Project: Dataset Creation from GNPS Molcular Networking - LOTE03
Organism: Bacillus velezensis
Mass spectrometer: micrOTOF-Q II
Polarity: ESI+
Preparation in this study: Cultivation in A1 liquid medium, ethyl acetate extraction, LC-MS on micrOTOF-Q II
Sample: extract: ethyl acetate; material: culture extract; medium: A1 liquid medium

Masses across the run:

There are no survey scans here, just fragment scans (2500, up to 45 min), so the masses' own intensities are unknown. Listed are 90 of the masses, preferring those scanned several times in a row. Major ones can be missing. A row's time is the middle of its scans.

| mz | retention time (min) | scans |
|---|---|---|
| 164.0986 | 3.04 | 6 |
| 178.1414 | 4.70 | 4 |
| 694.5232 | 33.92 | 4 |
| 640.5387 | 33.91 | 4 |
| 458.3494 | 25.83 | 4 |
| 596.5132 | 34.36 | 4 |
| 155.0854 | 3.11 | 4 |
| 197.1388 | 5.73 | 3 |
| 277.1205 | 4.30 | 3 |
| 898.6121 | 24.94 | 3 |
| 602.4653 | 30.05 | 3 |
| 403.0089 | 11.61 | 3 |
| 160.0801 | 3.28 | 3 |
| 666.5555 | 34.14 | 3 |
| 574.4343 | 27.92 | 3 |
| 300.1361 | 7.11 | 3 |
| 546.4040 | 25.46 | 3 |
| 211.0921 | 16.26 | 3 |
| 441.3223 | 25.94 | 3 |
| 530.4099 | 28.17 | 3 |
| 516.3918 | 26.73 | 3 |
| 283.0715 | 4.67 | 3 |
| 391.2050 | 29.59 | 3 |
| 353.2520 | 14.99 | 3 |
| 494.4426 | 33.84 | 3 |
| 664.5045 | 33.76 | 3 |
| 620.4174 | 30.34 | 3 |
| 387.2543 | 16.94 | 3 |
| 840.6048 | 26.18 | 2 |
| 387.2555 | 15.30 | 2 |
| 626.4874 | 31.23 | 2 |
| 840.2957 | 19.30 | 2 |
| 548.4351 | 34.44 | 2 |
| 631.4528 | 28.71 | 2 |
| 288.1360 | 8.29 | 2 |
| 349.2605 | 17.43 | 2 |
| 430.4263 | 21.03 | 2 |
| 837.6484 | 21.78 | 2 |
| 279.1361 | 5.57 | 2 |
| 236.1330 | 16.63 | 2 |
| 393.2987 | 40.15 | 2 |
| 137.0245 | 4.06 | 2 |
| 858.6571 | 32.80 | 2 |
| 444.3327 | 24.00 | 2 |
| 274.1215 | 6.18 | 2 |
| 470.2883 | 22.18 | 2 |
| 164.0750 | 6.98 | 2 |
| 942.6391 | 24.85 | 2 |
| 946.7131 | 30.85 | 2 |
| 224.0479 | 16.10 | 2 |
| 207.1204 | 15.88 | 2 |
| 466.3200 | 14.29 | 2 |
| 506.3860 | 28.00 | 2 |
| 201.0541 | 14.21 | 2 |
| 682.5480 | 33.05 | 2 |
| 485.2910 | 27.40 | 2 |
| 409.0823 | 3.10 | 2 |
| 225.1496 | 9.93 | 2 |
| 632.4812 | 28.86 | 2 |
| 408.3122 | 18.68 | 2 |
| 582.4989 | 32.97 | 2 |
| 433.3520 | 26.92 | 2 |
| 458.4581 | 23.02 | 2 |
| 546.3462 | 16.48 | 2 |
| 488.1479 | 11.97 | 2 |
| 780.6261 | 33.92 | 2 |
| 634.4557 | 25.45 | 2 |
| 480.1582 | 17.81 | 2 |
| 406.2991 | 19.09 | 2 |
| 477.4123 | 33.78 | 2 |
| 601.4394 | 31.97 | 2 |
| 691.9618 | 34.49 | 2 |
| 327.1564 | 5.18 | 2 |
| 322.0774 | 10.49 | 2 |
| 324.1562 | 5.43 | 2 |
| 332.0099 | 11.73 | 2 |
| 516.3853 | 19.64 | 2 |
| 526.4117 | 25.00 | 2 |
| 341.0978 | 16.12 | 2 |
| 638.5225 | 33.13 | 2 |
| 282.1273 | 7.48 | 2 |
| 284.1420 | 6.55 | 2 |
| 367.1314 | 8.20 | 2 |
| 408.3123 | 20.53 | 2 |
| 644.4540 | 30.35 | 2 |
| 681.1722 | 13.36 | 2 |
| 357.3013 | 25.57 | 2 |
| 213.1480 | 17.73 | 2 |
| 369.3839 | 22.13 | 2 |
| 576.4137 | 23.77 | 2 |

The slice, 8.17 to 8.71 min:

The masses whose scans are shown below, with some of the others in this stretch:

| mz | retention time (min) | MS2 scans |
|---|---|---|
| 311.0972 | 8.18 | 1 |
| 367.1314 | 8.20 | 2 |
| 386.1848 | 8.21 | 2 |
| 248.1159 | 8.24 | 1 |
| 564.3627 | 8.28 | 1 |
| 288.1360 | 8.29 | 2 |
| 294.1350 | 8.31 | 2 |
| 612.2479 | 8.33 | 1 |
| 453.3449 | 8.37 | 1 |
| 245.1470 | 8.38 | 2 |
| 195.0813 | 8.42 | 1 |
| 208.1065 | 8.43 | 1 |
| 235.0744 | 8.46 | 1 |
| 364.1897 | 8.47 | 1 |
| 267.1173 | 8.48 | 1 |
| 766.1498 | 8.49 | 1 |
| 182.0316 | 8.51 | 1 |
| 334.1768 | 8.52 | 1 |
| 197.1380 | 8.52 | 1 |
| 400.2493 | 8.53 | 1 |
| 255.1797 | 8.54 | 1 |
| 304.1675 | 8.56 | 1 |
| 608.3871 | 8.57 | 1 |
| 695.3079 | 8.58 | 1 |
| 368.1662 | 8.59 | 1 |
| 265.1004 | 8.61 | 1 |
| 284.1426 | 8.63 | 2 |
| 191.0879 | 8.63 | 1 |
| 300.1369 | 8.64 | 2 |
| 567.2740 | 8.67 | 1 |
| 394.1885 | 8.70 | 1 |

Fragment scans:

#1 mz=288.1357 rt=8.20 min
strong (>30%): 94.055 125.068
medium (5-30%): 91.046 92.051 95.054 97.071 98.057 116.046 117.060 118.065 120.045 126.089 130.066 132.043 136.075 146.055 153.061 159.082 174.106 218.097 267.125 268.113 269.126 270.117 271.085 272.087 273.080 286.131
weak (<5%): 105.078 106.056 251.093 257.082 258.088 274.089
Small ions: 130.066 C9H8N+, 118.065 C8H8N+, 92.051 C6H6N+.

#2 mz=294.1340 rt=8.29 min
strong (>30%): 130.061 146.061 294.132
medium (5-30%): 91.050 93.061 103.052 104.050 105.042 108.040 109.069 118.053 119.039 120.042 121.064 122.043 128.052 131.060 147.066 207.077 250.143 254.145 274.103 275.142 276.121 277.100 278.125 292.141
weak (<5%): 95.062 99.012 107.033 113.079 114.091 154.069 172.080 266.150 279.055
Mass differences fit H2O to 276.121. Small ions: 131.060 C8H7N2+, 107.033 C3H7O4+, 104.050 C7H6N+.

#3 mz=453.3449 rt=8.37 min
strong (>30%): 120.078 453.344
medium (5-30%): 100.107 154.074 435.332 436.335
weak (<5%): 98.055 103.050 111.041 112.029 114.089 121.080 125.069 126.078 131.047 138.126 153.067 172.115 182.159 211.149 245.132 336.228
Formula candidates: C24H45N4O4+ 0.26. Mass differences fit H2O to 435.332. Small ions: 103.050 C3H7N2O2+.

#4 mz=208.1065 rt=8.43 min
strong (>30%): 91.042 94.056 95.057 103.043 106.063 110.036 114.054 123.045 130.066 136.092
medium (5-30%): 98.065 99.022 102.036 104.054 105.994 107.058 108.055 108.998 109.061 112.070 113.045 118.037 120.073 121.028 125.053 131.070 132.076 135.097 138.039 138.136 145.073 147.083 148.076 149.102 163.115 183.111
Not annotated.

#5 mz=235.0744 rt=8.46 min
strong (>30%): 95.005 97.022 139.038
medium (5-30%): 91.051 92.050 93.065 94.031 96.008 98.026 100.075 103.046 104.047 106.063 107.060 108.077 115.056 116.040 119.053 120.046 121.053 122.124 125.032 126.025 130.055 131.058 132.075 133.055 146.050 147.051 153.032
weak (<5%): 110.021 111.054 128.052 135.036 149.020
Small ions: 107.060 C6H7N2+, 92.050 C6H6N+.

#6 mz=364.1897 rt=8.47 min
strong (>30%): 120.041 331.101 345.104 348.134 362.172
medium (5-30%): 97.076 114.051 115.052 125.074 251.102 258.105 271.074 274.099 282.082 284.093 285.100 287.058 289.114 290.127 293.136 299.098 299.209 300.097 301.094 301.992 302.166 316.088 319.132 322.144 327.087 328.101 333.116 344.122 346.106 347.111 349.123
Mass differences fit C2H7N to 319.132. Small ions: 97.076 C5H9N2+.

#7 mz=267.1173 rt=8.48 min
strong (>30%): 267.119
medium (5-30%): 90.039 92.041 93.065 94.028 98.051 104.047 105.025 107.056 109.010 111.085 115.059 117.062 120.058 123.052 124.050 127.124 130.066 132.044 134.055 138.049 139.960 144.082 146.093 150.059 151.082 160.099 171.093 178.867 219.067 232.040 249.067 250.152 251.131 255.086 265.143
Small ions: 144.082 C10H10N+, 130.066 C9H8N+.

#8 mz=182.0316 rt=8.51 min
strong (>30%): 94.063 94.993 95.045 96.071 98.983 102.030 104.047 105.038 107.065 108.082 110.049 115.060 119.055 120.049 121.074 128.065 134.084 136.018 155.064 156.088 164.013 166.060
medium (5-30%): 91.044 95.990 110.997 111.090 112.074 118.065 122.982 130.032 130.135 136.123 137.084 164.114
No confident match or formula.

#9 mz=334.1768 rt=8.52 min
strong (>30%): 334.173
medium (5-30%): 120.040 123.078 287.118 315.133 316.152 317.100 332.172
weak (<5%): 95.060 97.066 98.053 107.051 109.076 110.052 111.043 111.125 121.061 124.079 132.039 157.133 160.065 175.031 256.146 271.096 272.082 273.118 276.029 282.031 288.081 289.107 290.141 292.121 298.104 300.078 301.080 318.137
Small ions: 109.076 C6H9N2+, 97.066 C6H9O+.

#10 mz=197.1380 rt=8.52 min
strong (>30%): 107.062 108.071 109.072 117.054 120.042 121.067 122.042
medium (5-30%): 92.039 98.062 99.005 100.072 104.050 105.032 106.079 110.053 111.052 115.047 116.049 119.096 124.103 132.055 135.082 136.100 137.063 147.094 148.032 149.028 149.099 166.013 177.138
Not annotated.

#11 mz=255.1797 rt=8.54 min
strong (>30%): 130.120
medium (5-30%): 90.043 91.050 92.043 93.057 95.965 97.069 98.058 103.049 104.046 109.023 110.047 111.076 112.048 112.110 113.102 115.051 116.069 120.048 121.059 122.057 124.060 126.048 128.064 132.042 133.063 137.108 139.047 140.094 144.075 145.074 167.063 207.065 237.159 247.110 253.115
Small ions: 103.049 C3H7N2O2+.

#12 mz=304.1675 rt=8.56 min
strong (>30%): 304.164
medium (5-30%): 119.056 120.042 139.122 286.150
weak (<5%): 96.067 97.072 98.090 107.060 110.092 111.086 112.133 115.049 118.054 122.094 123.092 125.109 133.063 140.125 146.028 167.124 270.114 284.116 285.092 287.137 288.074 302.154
C16H22N3O3+; most likely C16H21N3O3 as [M+H]+. No structure assigned.

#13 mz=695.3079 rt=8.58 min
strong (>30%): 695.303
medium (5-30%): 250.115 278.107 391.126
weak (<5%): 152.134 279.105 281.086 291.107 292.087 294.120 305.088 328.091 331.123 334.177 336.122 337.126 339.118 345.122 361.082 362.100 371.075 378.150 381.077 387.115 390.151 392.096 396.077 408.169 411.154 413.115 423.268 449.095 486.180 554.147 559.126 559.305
Ion formula probably C36H48NaO12+. (p = 0.57).
Fragment ions: 279.105 = C9H20NaO8+; 305.088 = C12H17O9+; 331.123 = C11H23O11+; 336.122 = C17H20O7+•; 391.126 = C16H23O11+; 695.303 = C36H48NaO12+ (precursor)

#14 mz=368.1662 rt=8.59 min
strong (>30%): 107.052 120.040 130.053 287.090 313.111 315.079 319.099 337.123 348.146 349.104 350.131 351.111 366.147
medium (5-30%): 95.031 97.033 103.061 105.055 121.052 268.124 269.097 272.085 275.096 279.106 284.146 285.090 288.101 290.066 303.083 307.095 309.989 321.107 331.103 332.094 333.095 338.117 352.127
Mass differences fit CH5N to 337.123. Small ions: 105.055 C4H9O3+.

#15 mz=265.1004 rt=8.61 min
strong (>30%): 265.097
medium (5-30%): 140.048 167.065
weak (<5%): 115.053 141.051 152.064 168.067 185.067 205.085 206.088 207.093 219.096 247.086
C16H13N2O2+; most likely C16H12N2O2 as [M+H]+. No structure assigned. (p = 0.73).
Ranked candidates for C16H12N2O2 [M+H]+: Perlolyrine, OCc1ccc(-c2nccc3c2[nH]c2ccccc23)o1: 0.23; OCc1ccc(-c2nccc3[nH]c4ccccc4c23)o1: 0.07; other: 0.70
Fragment ions: 140.048 = C10H6N+; 247.086 = C16H11N2O+ (H2O lost); 265.097 = C16H13N2O2+ (precursor)

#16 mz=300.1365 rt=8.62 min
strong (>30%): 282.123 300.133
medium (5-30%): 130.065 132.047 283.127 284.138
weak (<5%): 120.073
C16H18N3O3+; most likely C16H17N3O3 as [M+H]+. No structure assigned. (p = 0.85).
Ranked candidates for C16H17N3O3 [M+H]+: O=C1C2CC3(O)c4ccccc4NC3N2C(=O)C2CCCN12: 0.22; O=C1NC(CC23OC2Nc2ccccc23)C(=O)N2CCCC12 (in silico): 0.06; CC12CCC(=O)N1C(Cc1c[nH]c3ccccc13)C(=O)N2O: 0.04; other: 0.68
Fragment ions: 130.065 = C9H8N+; 282.123 = C16H16N3O2+ (H2O lost); 300.133 = C16H18N3O3+ (precursor)

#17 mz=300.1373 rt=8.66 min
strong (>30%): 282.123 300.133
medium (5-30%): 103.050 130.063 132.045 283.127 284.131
C16H18N3O3+; most likely C16H17N3O3 as [M+H]+. No structure assigned. (p = 0.85).
Ranked candidates for C16H17N3O3 [M+H]+: O=C1C2CC3(O)c4ccccc4NC3N2C(=O)C2CCCN12: 0.22; O=C1NC(CC23OC2Nc2ccccc23)C(=O)N2CCCC12 (in silico): 0.06; CC12CCC(=O)N1C(Cc1c[nH]c3ccccc13)C(=O)N2O: 0.04; other: 0.68
Fragment ions: 103.050 = C3H7N2O2+; 132.045 = C8H6NO+; 282.123 = C16H16N3O2+ (H2O lost); 300.133 = C16H18N3O3+ (precursor)

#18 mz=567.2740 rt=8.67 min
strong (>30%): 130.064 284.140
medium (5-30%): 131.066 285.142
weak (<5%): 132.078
Composition C32H35N6O4+; not identified further. (p = 1.00). Likely class: Carboxylic acids and derivatives.
Fragment ions: 132.078 = C4H10N3O2+; 284.140 = C16H18N3O2+

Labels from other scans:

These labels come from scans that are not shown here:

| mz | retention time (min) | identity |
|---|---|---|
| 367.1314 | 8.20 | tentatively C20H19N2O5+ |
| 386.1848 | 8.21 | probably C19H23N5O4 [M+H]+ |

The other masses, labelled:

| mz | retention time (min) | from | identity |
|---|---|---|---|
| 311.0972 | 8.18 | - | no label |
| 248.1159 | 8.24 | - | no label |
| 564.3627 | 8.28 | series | likely a PEG-type polymer or detergent, one of a series with steps of C2H4O |
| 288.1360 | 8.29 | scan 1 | no label |
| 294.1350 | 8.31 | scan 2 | no label |
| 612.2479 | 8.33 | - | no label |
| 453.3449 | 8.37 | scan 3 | no label |
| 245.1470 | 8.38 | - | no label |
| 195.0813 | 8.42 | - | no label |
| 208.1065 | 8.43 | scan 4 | no label |
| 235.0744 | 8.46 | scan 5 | no label |
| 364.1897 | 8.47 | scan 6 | no label |
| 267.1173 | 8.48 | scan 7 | no label |
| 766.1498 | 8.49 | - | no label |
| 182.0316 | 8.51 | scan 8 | no label |
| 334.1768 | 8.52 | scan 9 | no label |
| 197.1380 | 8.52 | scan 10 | no label |
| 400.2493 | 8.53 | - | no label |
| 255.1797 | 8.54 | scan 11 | no label |
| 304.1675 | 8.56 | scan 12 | probably C16H21N3O3 [M+H]+ |
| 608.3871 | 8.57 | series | likely a PEG-type polymer or detergent, one of a series with steps of C2H4O |
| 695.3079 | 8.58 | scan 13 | tentatively C36H48NaO12+ |
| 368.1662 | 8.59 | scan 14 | no label |
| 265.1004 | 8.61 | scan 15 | probably C16H12N2O2 [M+H]+ |
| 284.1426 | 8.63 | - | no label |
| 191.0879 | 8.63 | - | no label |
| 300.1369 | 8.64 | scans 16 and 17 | probably C16H17N3O3 [M+H]+ |
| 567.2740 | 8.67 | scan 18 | C32H35N6O4+ |
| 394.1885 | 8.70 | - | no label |